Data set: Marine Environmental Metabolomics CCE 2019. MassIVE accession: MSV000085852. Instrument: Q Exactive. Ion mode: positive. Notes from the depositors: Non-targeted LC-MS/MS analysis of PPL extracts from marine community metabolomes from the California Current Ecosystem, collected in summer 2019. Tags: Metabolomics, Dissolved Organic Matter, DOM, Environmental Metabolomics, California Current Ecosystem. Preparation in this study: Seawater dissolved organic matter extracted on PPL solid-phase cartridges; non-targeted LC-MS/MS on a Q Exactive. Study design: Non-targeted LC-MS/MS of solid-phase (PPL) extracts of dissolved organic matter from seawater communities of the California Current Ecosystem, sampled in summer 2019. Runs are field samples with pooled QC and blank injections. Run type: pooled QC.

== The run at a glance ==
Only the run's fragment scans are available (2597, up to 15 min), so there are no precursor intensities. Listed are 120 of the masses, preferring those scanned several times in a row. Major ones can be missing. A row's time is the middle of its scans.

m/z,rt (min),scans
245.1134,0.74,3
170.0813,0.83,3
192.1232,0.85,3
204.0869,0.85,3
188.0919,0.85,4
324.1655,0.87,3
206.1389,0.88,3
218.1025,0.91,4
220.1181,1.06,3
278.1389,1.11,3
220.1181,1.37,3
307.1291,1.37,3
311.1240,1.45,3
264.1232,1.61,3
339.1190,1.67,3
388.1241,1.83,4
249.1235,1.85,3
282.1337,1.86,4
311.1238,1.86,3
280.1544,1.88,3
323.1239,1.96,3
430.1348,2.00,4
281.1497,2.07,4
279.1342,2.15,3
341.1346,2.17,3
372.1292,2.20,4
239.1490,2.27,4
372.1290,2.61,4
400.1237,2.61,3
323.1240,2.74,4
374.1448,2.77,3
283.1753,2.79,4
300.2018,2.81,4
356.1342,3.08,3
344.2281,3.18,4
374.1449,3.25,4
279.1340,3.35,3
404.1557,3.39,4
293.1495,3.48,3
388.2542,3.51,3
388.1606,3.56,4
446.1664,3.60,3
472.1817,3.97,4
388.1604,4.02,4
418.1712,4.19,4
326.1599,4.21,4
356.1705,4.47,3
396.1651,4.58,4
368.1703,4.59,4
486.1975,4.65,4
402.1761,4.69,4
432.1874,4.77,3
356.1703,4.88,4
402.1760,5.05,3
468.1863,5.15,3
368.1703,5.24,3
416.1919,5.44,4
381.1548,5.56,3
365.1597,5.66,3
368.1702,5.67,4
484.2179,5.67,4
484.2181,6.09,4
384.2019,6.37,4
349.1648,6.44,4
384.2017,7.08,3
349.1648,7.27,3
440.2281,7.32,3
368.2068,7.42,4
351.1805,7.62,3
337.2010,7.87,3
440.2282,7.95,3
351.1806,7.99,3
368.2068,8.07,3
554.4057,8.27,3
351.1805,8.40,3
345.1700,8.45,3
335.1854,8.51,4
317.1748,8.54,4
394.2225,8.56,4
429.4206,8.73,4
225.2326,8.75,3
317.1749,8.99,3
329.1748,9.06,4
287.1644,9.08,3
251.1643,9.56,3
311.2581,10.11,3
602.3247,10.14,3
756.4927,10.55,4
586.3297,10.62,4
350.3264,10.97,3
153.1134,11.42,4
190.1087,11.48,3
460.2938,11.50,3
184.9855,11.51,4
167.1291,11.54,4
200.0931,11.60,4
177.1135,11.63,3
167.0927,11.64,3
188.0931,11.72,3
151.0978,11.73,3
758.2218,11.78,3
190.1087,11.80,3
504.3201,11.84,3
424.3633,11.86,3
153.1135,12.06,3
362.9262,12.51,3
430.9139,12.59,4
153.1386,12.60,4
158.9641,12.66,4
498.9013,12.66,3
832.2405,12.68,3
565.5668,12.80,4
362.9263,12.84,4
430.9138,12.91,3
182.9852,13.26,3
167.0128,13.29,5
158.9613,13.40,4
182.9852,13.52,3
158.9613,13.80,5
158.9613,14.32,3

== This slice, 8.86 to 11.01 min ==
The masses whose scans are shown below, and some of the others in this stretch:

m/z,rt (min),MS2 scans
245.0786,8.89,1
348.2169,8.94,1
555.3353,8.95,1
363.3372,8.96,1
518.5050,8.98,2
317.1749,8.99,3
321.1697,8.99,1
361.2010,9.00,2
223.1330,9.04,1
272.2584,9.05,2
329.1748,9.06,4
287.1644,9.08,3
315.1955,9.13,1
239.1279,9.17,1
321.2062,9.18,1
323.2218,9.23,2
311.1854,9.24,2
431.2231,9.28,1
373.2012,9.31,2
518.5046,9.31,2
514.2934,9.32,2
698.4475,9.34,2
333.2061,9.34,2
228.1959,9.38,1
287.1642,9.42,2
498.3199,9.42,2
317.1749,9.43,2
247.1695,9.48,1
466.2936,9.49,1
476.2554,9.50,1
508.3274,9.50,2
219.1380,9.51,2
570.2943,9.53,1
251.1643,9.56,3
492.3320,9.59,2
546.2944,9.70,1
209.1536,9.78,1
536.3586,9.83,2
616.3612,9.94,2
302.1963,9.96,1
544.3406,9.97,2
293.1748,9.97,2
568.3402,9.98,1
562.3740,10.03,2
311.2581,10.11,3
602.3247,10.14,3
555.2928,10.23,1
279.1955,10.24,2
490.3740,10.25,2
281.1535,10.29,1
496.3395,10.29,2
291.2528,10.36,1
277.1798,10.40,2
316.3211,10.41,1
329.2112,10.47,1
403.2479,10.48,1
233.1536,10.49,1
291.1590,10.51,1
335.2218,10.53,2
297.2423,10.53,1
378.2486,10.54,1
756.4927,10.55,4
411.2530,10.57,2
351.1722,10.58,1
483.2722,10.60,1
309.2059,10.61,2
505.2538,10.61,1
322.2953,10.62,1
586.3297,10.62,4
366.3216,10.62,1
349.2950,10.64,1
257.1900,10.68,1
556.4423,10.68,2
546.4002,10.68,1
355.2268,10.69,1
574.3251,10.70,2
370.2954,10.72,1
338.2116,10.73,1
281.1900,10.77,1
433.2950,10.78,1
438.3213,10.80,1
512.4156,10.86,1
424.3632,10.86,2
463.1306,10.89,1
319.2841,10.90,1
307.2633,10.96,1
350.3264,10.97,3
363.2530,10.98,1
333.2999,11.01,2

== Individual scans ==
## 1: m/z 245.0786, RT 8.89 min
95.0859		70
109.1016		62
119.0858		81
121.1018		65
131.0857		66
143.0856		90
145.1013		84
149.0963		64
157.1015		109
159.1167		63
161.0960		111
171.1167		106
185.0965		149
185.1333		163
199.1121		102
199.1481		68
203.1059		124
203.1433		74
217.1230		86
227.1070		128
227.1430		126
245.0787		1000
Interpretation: Best ion formula, uncertain: C12H14NaO4+.

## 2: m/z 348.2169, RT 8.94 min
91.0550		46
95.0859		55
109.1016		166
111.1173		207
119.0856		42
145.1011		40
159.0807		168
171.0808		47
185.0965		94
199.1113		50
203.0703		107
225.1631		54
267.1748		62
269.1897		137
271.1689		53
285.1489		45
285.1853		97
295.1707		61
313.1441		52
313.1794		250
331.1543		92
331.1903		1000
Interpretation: C20H30NO4+; most likely C20H26O4 as [M+NH4]+. No structure assigned.

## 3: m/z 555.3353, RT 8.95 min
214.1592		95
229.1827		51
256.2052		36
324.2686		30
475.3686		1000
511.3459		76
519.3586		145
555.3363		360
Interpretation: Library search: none. Candidate ion formulas, none certain: C33H48ClN2O3+ 0.12.

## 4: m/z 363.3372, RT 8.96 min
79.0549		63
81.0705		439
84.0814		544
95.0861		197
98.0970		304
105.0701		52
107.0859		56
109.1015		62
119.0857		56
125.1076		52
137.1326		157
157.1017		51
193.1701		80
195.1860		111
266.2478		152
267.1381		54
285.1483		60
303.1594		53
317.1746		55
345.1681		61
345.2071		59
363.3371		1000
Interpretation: Best ion formula, uncertain: C23H43N2O+. Estimated probability 0.59.
Annotated peaks: 79.0549 C6H7+; 81.0705 C6H9+; 84.0814 C5H10N+; 95.0861 C7H11+; 98.0970 C6H12N+; 105.0701 C8H9+; 107.0859 C8H11+; 109.1015 C8H13+; 119.0857 C9H11+; 125.1076 C7H13N2+; 137.1326 C10H17+; 157.1017 C12H13+; 193.1701 C12H21N2+; 195.1860 C12H23N2+; 266.2478 C17H32NO+ (C6H11N lost); 363.3371 precursor

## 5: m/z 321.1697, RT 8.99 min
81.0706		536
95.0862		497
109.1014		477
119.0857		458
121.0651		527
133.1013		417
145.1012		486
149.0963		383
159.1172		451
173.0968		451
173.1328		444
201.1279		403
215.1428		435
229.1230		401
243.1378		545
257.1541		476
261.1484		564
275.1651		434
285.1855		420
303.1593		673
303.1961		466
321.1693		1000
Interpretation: C18H25O5+; most likely C18H24O5 as [M+H]+. No structure assigned. Estimated probability 0.85.
Annotated peaks: 81.0706 C6H9+; 95.0862 C7H11+; 109.1014 C8H13+; 119.0857 C9H11+; 121.0651 C8H9O+; 149.0963 C10H13O+; 159.1172 C12H15+; 173.0968 C12H13O+; 173.1328 C13H17+; 201.1279 C14H17O+; 229.1230 C15H17O2+ (C3H8O3 lost); 257.1541 C17H21O2+ (CH2O2 + H2O lost); 275.1651 C17H23O3+ (CH2O2 lost); 303.1593 C18H23O4+ (H2O lost); 321.1693 precursor

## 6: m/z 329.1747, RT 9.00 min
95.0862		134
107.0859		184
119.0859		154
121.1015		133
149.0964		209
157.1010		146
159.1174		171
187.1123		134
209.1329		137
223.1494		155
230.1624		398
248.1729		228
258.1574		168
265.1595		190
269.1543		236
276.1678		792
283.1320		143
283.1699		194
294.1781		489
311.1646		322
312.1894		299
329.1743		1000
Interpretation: Composition C20H25O4+; not identified further. Estimated probability 1.00.
Annotated peaks: 95.0862 C7H11+; 107.0859 C8H11+; 119.0859 C9H11+; 121.1015 C9H13+; 149.0964 C10H13O+; 157.1010 C12H13+; 159.1174 C12H15+; 187.1123 C13H15O+; 209.1329 C16H17+; 223.1494 C17H19+; 265.1595 C19H21O+ (CH2O2 + H2O lost); 269.1543 C18H21O2+ (C2H4O2 lost); 283.1699 C19H23O2+ (CH2O2 lost); 311.1646 C20H23O3+ (H2O lost); 329.1743 precursor

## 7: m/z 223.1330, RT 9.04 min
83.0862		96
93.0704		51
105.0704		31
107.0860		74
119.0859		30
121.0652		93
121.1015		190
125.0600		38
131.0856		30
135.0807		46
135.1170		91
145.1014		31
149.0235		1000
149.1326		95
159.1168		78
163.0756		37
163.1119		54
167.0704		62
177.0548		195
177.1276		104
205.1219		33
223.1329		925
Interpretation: C13H19O3+; most likely C13H18O3 as [M+H]+. No structure assigned.

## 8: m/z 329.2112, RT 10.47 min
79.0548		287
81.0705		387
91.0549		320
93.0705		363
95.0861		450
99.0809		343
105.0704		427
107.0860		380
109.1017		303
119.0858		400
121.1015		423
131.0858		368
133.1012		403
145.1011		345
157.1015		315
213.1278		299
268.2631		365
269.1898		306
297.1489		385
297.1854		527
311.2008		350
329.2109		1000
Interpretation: Composition C21H29O3+; not identified further. Estimated probability 1.00.
Annotated peaks: 79.0548 C6H7+; 81.0705 C6H9+; 91.0549 C7H7+; 93.0705 C7H9+; 95.0861 C7H11+; 99.0809 C6H11O+; 105.0704 C8H9+; 107.0860 C8H11+; 109.1017 C8H13+; 119.0858 C9H11+; 121.1015 C9H13+; 131.0858 C10H11+; 157.1015 C12H13+; 213.1278 C15H17O+; 297.1854 C20H25O2+ (CH4O lost); 311.2008 C21H27O2+ (H2O lost); 329.2109 precursor

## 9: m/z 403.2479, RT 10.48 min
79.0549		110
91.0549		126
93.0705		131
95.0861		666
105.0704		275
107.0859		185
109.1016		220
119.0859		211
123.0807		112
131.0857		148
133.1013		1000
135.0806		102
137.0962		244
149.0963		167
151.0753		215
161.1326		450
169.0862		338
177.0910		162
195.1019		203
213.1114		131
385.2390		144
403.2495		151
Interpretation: Composition C24H35O5+; not identified further. Estimated probability 1.00.
Annotated peaks: 79.0549 C6H7+; 91.0549 C7H7+; 93.0705 C7H9+; 95.0861 C7H11+; 105.0704 C8H9+; 107.0859 C8H11+; 109.1016 C8H13+; 119.0859 C9H11+; 123.0807 C8H11O+; 131.0857 C10H11+; 135.0806 C9H11O+; 137.0962 C9H13O+; 149.0963 C10H13O+; 151.0753 C9H11O2+; 161.1326 C12H17+; 169.0862 C9H13O3+; 177.0910 C11H13O2+; 195.1019 C11H15O3+; 385.2390 C24H33O4+ (H2O lost); 403.2495 precursor

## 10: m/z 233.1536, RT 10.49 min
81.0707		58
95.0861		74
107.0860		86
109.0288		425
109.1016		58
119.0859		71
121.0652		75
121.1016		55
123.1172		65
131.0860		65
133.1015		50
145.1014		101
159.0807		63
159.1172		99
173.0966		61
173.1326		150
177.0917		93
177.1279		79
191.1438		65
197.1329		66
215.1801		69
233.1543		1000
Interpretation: Composition C15H21O2+; not identified further. Estimated probability 1.00.
Annotated peaks: 81.0707 C6H9+; 95.0861 C7H11+; 107.0860 C8H11+; 109.0288 C6H5O2+; 109.1016 C8H13+; 119.0859 C9H11+; 121.0652 C8H9O+; 121.1016 C9H13+; 123.1172 C9H15+; 131.0860 C10H11+; 159.0807 C11H11O+ (C4H10O lost); 159.1172 C12H15+ (C3H6O2 lost); 173.0966 C12H13O+ (C3H8O lost); 173.1326 C13H17+ (C2H4O2 lost); 177.0917 C11H13O2+ (C4H8 lost); 177.1279 C12H17O+ (C3H4O lost); 191.1438 C13H19O+ (C2H2O lost); 197.1329 C15H17+ (2 H2O lost); 233.1543 precursor

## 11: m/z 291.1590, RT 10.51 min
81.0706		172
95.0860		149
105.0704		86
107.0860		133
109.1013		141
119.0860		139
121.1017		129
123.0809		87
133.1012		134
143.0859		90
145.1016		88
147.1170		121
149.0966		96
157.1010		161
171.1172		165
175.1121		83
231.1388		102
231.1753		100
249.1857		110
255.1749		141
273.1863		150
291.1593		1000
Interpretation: Composition C17H23O4+; not identified further. Estimated probability 0.91.
Annotated peaks: 81.0706 C6H9+; 95.0860 C7H11+; 105.0704 C8H9+; 107.0860 C8H11+; 109.1013 C8H13+; 119.0860 C9H11+; 121.1017 C9H13+; 123.0809 C8H11O+; 143.0859 C11H11+; 147.1170 C11H15+; 149.0966 C10H13O+; 157.1010 C12H13+; 171.1172 C13H15+; 175.1121 C12H15O+; 231.1388 C15H19O2+ (C2H4O2 lost); 291.1593 precursor

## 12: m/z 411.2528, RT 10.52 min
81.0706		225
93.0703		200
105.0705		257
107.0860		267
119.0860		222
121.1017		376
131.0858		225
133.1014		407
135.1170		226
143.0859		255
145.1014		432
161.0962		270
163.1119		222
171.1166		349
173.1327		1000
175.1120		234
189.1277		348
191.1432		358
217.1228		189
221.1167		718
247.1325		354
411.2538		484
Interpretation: Composition C26H35O4+; not identified further. Estimated probability 0.94.
Annotated peaks: 81.0706 C6H9+; 93.0703 C7H9+; 105.0705 C8H9+; 107.0860 C8H11+; 119.0860 C9H11+; 121.1017 C9H13+; 131.0858 C10H11+; 135.1170 C10H15+; 143.0859 C11H11+; 161.0962 C11H13O+; 163.1119 C11H15O+; 171.1166 C13H15+; 173.1327 C13H17+; 175.1120 C12H15O+; 189.1277 C13H17O+; 191.1432 C13H19O+; 217.1228 C14H17O2+; 411.2538 precursor

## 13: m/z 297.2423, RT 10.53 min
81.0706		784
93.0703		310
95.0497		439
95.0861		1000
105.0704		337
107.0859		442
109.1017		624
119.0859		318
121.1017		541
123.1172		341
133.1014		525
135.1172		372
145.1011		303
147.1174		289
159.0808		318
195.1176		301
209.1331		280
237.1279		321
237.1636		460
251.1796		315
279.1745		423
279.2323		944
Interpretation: Composition C18H33O3+; not identified further. Estimated probability 1.00.
Annotated peaks: 81.0706 C6H9+; 93.0703 C7H9+; 95.0497 C6H7O+; 95.0861 C7H11+; 105.0704 C8H9+; 107.0859 C8H11+; 109.1017 C8H13+; 119.0859 C9H11+; 121.1017 C9H13+; 123.1172 C9H15+; 135.1172 C10H15+; 147.1174 C11H15+; 279.2323 C18H31O2+ (H2O lost)

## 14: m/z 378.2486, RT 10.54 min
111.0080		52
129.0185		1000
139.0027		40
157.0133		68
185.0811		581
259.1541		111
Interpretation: Tributyl citrate, C18H32O7, [M+NH4]+, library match (level 2). SMILES C(C(=O)OCCCC)C(O)(CC(=O)OCCCC)C(=O)OCCCC.
Annotated peaks: 111.0080 C5H3O3+; 129.0185 C5H5O4+; 157.0133 C6H5O5+; 185.0811 C9H13O4+; 259.1541 C13H23O5+

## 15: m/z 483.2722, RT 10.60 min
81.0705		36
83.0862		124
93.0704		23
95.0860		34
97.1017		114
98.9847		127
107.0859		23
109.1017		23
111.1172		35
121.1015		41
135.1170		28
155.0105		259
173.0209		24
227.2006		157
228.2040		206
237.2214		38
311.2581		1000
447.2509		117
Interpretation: C22H44O9P+; most likely C22H43O9P as [M+H]+. No structure assigned. Estimated probability 0.98.
Annotated peaks: 83.0862 C6H11+; 97.1017 C7H13+; 98.9847 H4O4P+; 121.1015 C9H13+; 155.0105 C3H8O5P+; 227.2006 C14H27O2+; 311.2581 C19H35O3+; 447.2509 C22H40O7P+ (2 H2O lost)

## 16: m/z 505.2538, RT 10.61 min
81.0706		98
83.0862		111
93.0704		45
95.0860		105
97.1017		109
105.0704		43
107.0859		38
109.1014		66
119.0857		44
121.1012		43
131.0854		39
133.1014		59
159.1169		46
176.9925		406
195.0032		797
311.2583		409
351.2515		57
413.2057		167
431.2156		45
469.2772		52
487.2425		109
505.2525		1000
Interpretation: Elutes with scan 15, and the two masses fit one molecule, C22H43O9P, as [M+H]+ there and [M+Na]+ here. Lipid LPG 16:1 (C22H43O9P, [M+Na]+); chains and positions are not fixed. Estimated probability 0.94.
Annotated peaks: 81.0706 C6H9+; 83.0862 C6H11+; 93.0704 C7H9+; 95.0860 C7H11+; 97.1017 C7H13+; 105.0704 C8H9+; 107.0859 C8H11+; 109.1014 C8H13+; 119.0857 C9H11+; 121.1012 C9H13+; 131.0854 C10H11+; 159.1169 C12H15+; 176.9925 C3H7NaO5P+; 195.0032 C3H9NaO6P+; 311.2583 C19H35O3+; 351.2515 C19H36NaO4+; 505.2525 precursor

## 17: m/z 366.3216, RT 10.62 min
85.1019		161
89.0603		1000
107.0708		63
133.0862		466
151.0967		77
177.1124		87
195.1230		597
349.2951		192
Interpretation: C19H44NO5+; most likely C19H40O5 as [M+NH4]+. No structure assigned. Estimated probability 0.99. Class: Organooxygen compounds.
Annotated peaks: 85.1019 C6H13+; 107.0708 C4H11O3+; 151.0967 C6H15O4+; 195.1230 C8H19O5+; 349.2951 C19H41O5+ (NH3 lost)
Ranked candidates for C19H40O5 [M+NH4]+: 2-[2-[2-(2-undecoxyethoxy)ethoxy]ethoxy]ethanol, CCCCCCCCCCCOCCOCCOCCOCCO: 0.49; something else: 0.51

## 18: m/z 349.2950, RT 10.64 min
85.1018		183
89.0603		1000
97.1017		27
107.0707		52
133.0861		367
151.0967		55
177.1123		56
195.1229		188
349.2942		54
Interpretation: Appears at about the same time as scan 17, and together they fit one molecule, C19H40O5, as [M+NH4]+ there and [M+H]+ here. That would make the ion C19H41O5+.
Annotated peaks: 85.1018 C6H13+; 107.0707 C4H11O3+; 151.0967 C6H15O4+; 195.1229 C8H19O5+; 349.2942 precursor

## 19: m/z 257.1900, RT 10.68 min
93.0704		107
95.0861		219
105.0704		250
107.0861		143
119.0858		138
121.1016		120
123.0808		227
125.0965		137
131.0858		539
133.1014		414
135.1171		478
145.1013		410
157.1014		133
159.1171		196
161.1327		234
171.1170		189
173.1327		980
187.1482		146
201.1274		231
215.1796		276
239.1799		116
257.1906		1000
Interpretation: Composition C18H25O+; not identified further. Estimated probability 1.00.
Annotated peaks: 93.0704 C7H9+; 95.0861 C7H11+; 105.0704 C8H9+; 107.0861 C8H11+; 119.0858 C9H11+; 121.1016 C9H13+; 123.0808 C8H11O+; 125.0965 C8H13O+; 131.0858 C10H11+; 135.1171 C10H15+; 157.1014 C12H13+; 159.1171 C12H15+ (C6H10O lost); 161.1327 C12H17+ (C6H8O lost); 171.1170 C13H15+ (C5H10O lost); 173.1327 C13H17+ (C5H8O lost); 187.1482 C14H19+ (C4H6O lost); 201.1274 C14H17O+ (C4H8 lost); 215.1796 C16H23+ (C2H2O lost); 239.1799 C18H23+ (H2O lost); 257.1906 precursor

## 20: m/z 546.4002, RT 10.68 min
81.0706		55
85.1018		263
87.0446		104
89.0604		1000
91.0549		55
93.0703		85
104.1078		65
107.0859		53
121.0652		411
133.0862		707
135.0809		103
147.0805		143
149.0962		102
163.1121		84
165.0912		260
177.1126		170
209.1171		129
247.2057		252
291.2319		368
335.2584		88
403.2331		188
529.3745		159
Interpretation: Composition C29H56NO8+; not identified further. Estimated probability 1.00.
Annotated peaks: 81.0706 C6H9+; 85.1018 C6H13+; 87.0446 C4H7O2+; 91.0549 C7H7+; 93.0703 C7H9+; 107.0859 C8H11+; 121.0652 C8H9O+; 135.0809 C9H11O+; 147.0805 C10H11O+; 149.0962 C10H13O+; 163.1121 C11H15O+; 165.0912 C10H13O2+; 209.1171 C12H17O3+; 247.2057 C17H27O+; 291.2319 C19H31O2+; 403.2331 C20H35O8+; 529.3745 C29H53O8+ (NH3 lost)

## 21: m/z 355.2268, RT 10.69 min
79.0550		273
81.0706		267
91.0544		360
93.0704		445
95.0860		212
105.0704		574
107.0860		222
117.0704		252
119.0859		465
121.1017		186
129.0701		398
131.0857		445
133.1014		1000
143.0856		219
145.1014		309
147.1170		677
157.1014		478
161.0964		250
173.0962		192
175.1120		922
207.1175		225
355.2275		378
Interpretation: Composition C23H31O3+; not identified further. Estimated probability 1.00.
Annotated peaks: 79.0550 C6H7+; 81.0706 C6H9+; 91.0544 C7H7+; 93.0704 C7H9+; 95.0860 C7H11+; 105.0704 C8H9+; 107.0860 C8H11+; 117.0704 C9H9+; 119.0859 C9H11+; 121.1017 C9H13+; 129.0701 C10H9+; 131.0857 C10H11+; 143.0856 C11H11+; 147.1170 C11H15+; 157.1014 C12H13+; 161.0964 C11H13O+; 173.0962 C12H13O+; 175.1120 C12H15O+; 207.1175 C16H15+; 355.2275 precursor

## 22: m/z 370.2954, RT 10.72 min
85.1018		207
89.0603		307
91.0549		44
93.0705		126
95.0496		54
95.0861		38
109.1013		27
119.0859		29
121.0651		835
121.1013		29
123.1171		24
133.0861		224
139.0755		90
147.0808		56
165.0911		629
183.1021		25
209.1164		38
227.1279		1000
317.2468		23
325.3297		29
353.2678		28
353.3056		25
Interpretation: C21H40NO4+; most likely C21H36O4 as [M+NH4]+. No structure assigned. Estimated probability 0.98.
Annotated peaks: 85.1018 C6H13+; 91.0549 C7H7+; 93.0705 C7H9+; 95.0496 C6H7O+; 121.0651 C8H9O+; 139.0755 C8H11O2+; 147.0808 C10H11O+; 165.0911 C10H13O2+; 227.1279 C12H19O4+
Ranked candidates for C21H36O4 [M+NH4]+: CCCCCCC(C)(C)c1ccc(OCCOCCOCCO)cc1: 0.29; something else: 0.71

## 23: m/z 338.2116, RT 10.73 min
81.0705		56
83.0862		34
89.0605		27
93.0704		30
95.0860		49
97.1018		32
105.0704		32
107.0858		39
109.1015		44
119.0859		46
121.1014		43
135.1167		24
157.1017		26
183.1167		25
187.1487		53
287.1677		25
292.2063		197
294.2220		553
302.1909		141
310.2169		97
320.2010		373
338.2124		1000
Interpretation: Composition C22H28NO2+; not identified further. Estimated probability 1.00.
Annotated peaks: 81.0705 C6H9+; 83.0862 C6H11+; 93.0704 C7H9+; 95.0860 C7H11+; 97.1018 C7H13+; 105.0704 C8H9+; 107.0858 C8H11+; 109.1015 C8H13+; 119.0859 C9H11+; 121.1014 C9H13+; 135.1167 C10H15+; 157.1017 C12H13+; 183.1167 C14H15+; 187.1487 C14H19+; 292.2063 C21H26N+ (CH2O2 lost); 294.2220 C21H28N+ (CO2 lost); 302.1909 C22H24N+ (2 H2O lost); 310.2169 C21H28NO+ (CO lost); 320.2010 C22H26NO+ (H2O lost); 338.2124 precursor

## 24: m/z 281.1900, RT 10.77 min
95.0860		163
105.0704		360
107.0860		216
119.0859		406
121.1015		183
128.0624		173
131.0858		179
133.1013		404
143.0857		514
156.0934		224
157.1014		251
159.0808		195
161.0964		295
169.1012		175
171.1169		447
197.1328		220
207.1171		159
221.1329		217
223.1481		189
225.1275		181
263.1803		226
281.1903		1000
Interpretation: Composition C20H25O+; not identified further. Estimated probability 1.00.
Annotated peaks: 95.0860 C7H11+; 105.0704 C8H9+; 107.0860 C8H11+; 119.0859 C9H11+; 121.1015 C9H13+; 128.0624 C10H8+•; 131.0858 C10H11+; 143.0857 C11H11+; 156.0934 C12H12+•; 157.1014 C12H13+; 159.0808 C11H11O+; 161.0964 C11H13O+; 169.1012 C13H13+; 171.1169 C13H15+; 197.1328 C15H17+ (C5H8O lost); 207.1171 C16H15+ (C4H10O lost); 221.1329 C17H17+ (C3H8O lost); 223.1481 C17H19+ (C3H6O lost); 225.1275 C16H17O+ (C4H8 lost); 263.1803 C20H23+ (H2O lost); 281.1903 precursor

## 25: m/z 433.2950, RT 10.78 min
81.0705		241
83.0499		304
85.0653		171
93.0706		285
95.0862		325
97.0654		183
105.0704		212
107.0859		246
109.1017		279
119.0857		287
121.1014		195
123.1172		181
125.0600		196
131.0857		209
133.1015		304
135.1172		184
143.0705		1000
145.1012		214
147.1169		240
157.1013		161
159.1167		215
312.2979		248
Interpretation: Composition C26H41O5+; not identified further. Estimated probability 1.00.
Annotated peaks: 81.0705 C6H9+; 83.0499 C5H7O+; 85.0653 C5H9O+; 93.0706 C7H9+; 95.0862 C7H11+; 97.0654 C6H9O+; 105.0704 C8H9+; 107.0859 C8H11+; 109.1017 C8H13+; 119.0857 C9H11+; 121.1014 C9H13+; 123.1172 C9H15+; 125.0600 C7H9O2+; 131.0857 C10H11+; 135.1172 C10H15+; 143.0705 C7H11O3+; 147.1169 C11H15+; 157.1013 C12H13+; 159.1167 C12H15+

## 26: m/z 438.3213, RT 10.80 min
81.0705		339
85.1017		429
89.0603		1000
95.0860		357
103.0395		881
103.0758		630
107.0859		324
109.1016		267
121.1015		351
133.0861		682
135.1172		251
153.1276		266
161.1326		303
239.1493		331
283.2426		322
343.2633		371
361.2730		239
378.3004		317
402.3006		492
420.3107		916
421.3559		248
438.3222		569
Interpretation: Composition C25H44NO5+; not identified further. Estimated probability 0.97.
Annotated peaks: 81.0705 C6H9+; 85.1017 C6H13+; 95.0860 C7H11+; 103.0395 C4H7O3+; 103.0758 C5H11O2+; 107.0859 C8H11+; 109.1016 C8H13+; 121.1015 C9H13+; 135.1172 C10H15+; 153.1276 C10H17O+; 161.1326 C12H17+; 343.2633 C23H35O2+; 378.3004 C23H40NO3+ (C2H4O2 lost); 402.3006 C25H40NO3+ (2 H2O lost); 438.3222 precursor

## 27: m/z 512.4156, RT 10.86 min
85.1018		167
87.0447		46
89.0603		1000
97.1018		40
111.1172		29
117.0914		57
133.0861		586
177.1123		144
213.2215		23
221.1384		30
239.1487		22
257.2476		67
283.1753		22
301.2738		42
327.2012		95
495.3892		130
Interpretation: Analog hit: Polidocanol | CCCCCCCCCCCCOCCOCCOCCOCCOCCOCCOCCOCCOCCO | [M+NH4]+ | delta -88.0524 | -C4H8O2. That gives C26H54O8 ([M+NH4]+). The link is tentative.
Annotated peaks: 85.1018 C6H13+; 87.0447 C4H7O2+; 89.0603 C4H9O2+; 97.1018 C7H13+; 111.1172 C8H15+; 117.0914 C6H13O2+; 177.1123 C8H17O4+; 213.2215 C14H29O+; 221.1384 C10H21O5+; 257.2476 C16H33O2+; 283.1753 C12H27O7+

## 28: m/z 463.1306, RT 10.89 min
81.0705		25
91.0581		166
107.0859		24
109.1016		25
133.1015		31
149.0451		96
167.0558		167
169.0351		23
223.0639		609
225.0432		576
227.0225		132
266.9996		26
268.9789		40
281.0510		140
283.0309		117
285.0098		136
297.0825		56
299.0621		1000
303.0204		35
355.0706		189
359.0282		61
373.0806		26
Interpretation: Level 2: C23H25F3N2O5S | [M+H-2H2O]+ | CC1CN(c2ccc(OC(F)(F)F)cc2)CC(C)N1S(=O)(=O)c1cccc2c1CC(C(=O)O)C2.
Annotated peaks: 91.0581 C4H11S+; 281.0510 C16H11NO2S+•; 283.0309 C15H9NO3S+•; 297.0825 C20H10FN2+; 299.0621 C16H13NO3S+•; 303.0204 C15H6F3N2S+; 355.0706 C19H10F3N2O2+; 373.0806 C19H12F3N2O3+ (C4H10S lost)

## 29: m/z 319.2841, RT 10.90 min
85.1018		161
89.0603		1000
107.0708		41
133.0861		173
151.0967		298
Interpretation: [M+H]+ of Triethylene Glycol Monododecyl Ether (C18H38O4); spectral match. CCCCCCCCCCCCOCCOCCOCCO Branching and double-bond position are not determined by this spectrum.
Annotated peaks: 85.1018 C6H13+; 107.0708 C4H11O3+; 151.0967 C6H15O4+

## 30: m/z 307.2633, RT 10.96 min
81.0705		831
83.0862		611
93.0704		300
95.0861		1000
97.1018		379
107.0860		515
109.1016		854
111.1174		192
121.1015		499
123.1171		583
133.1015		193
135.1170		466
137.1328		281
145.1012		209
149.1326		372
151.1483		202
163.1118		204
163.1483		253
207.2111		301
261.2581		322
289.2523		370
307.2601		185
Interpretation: C20H35O2+; most likely C20H34O2 as [M+H]+. No structure assigned. Estimated probability 0.79.
Annotated peaks: 81.0705 C6H9+; 83.0862 C6H11+; 93.0704 C7H9+; 95.0861 C7H11+; 97.1018 C7H13+; 107.0860 C8H11+; 109.1016 C8H13+; 111.1174 C8H15+; 121.1015 C9H13+; 123.1171 C9H15+; 135.1170 C10H15+; 137.1328 C10H17+; 149.1326 C11H17+; 151.1483 C11H19+; 163.1118 C11H15O+; 163.1483 C12H19+; 207.2111 C15H27+; 261.2581 C19H33+ (CH2O2 lost)

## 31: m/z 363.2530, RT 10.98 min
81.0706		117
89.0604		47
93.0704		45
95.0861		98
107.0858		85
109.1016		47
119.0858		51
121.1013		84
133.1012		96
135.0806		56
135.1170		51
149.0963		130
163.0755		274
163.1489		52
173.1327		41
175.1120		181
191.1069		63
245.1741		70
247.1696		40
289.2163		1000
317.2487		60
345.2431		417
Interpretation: Composition C22H35O4+; not identified further. Estimated probability 0.99.
Annotated peaks: 81.0706 C6H9+; 93.0704 C7H9+; 95.0861 C7H11+; 107.0858 C8H11+; 109.1016 C8H13+; 119.0858 C9H11+; 121.1013 C9H13+; 135.0806 C9H11O+; 135.1170 C10H15+; 149.0963 C10H13O+; 163.0755 C10H11O2+; 163.1489 C12H19+; 173.1327 C13H17+; 175.1120 C12H15O+; 191.1069 C12H15O2+; 247.1696 C16H23O2+; 289.2163 C19H29O2+ (C3H6O2 lost); 317.2487 C21H33O2+ (CH2O2 lost); 345.2431 C22H33O3+ (H2O lost)

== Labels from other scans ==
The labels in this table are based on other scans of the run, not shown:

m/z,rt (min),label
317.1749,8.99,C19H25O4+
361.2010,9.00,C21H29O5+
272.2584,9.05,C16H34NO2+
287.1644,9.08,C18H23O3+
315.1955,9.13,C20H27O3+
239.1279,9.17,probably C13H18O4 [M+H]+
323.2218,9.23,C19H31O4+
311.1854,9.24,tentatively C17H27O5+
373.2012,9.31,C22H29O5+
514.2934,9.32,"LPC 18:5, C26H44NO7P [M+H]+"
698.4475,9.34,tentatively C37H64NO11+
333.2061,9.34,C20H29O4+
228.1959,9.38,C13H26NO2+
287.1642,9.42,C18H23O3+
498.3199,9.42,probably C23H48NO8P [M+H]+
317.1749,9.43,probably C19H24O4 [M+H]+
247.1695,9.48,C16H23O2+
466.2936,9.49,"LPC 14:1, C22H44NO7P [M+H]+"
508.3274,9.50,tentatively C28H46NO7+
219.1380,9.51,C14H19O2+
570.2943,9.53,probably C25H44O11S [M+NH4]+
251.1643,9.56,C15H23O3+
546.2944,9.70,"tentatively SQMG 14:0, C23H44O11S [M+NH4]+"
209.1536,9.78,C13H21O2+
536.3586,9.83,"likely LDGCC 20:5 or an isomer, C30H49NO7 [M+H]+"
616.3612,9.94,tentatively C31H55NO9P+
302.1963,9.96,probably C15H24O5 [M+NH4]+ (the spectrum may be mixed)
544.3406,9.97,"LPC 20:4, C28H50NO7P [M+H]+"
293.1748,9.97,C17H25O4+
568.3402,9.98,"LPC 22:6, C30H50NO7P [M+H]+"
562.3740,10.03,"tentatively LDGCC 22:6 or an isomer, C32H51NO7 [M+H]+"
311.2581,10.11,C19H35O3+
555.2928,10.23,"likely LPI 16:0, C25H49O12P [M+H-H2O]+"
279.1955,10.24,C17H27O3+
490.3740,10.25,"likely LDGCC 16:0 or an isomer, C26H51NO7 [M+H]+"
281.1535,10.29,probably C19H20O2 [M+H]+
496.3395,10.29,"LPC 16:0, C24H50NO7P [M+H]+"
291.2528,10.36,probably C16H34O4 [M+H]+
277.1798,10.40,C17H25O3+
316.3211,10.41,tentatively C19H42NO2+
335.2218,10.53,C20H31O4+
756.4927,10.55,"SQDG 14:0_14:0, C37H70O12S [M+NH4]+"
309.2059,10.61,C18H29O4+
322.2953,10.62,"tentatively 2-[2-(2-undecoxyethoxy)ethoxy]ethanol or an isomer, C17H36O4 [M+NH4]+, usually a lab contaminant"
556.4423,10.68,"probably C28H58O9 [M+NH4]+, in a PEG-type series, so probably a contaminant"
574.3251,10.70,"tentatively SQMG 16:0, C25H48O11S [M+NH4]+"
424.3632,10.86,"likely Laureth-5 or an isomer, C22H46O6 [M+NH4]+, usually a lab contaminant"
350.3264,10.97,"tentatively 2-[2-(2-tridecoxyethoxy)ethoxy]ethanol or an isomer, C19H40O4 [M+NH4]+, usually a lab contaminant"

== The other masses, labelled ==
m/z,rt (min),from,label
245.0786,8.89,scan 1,tentatively C12H14NaO4+
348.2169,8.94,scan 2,probably C20H26O4 [M+NH4]+
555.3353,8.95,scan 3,unknown
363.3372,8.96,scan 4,tentatively C23H43N2O+
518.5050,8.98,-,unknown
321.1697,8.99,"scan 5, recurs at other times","probably C18H24O5 [M+H]+ (perhaps background, or a peak's tail)"
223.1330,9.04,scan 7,probably C13H18O3 [M+H]+
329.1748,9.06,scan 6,C20H25O4+
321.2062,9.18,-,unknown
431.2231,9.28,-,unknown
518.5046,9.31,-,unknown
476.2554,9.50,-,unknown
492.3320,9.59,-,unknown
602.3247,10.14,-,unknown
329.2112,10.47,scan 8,C21H29O3+
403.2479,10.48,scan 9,C24H35O5+
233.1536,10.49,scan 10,C15H21O2+
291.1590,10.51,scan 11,C17H23O4+
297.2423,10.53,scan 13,C18H33O3+
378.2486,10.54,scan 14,"putatively Tributyl citrate, C18H32O7 [M+NH4]+, usually a lab contaminant"
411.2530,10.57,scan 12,C26H35O4+
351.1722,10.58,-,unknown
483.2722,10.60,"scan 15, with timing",probably [M+H]+ of the molecule that gives 505.2538 (LPG 16:1)
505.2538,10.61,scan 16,"LPG 16:1, C22H43O9P [M+Na]+"
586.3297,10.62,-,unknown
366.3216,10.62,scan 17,probably C19H40O5 [M+NH4]+
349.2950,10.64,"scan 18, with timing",probably [M+H]+ of the molecule that gives 366.3216 (C19H40O5)
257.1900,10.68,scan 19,C18H25O+
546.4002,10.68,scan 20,"C29H56NO8+, in a PEG-type series, so probably a contaminant"
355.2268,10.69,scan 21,C23H31O3+
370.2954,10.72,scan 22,"probably C21H36O4 [M+NH4]+, in a PEG-type series, so probably a contaminant"
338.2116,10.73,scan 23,C22H28NO2+
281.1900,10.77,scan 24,C20H25O+
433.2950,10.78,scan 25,C26H41O5+
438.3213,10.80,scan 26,C25H44NO5+
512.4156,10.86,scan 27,"probably C26H54O8 [M+NH4]+, in a PEG-type series, so probably a contaminant"
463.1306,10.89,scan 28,"putatively CC1CN(c2ccc(OC(F)(F)F)cc2)CC(C)N1S(=O)(=O)c1cccc2c1CC(C(=O)O)C2, C23H25F3N2O5S [M+H-2H2O]+"
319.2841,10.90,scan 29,"putatively Triethylene Glycol Monododecyl Ether or an isomer, C18H38O4 [M+H]+, usually a lab contaminant"
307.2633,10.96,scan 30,probably C20H34O2 [M+H]+
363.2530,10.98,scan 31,C22H35O4+
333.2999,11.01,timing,"probably [M+H]+ of the molecule that gives 350.3264 (tentatively 2-[2-(2-tridecoxyethoxy)ethoxy]ethanol or an isomer), usually a lab contaminant"

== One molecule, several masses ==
- At 10.61 min, 2 masses probably come from one molecule, LPG 16:1 (C22H43O9P): 505.2538 [M+Na]+ and 483.2722 [M+H]+.
- At 10.62 min, 2 masses probably come from one molecule, C19H40O5: 366.3216 [M+NH4]+ and 349.2950 [M+H]+.
- At 10.97 min, 2 masses probably come from one molecule, tentatively 2-[2-(2-tridecoxyethoxy)ethoxy]ethanol or an isomer (C19H40O4), usually a lab contaminant: 350.3264 [M+NH4]+ and 333.2999 [M+H]+.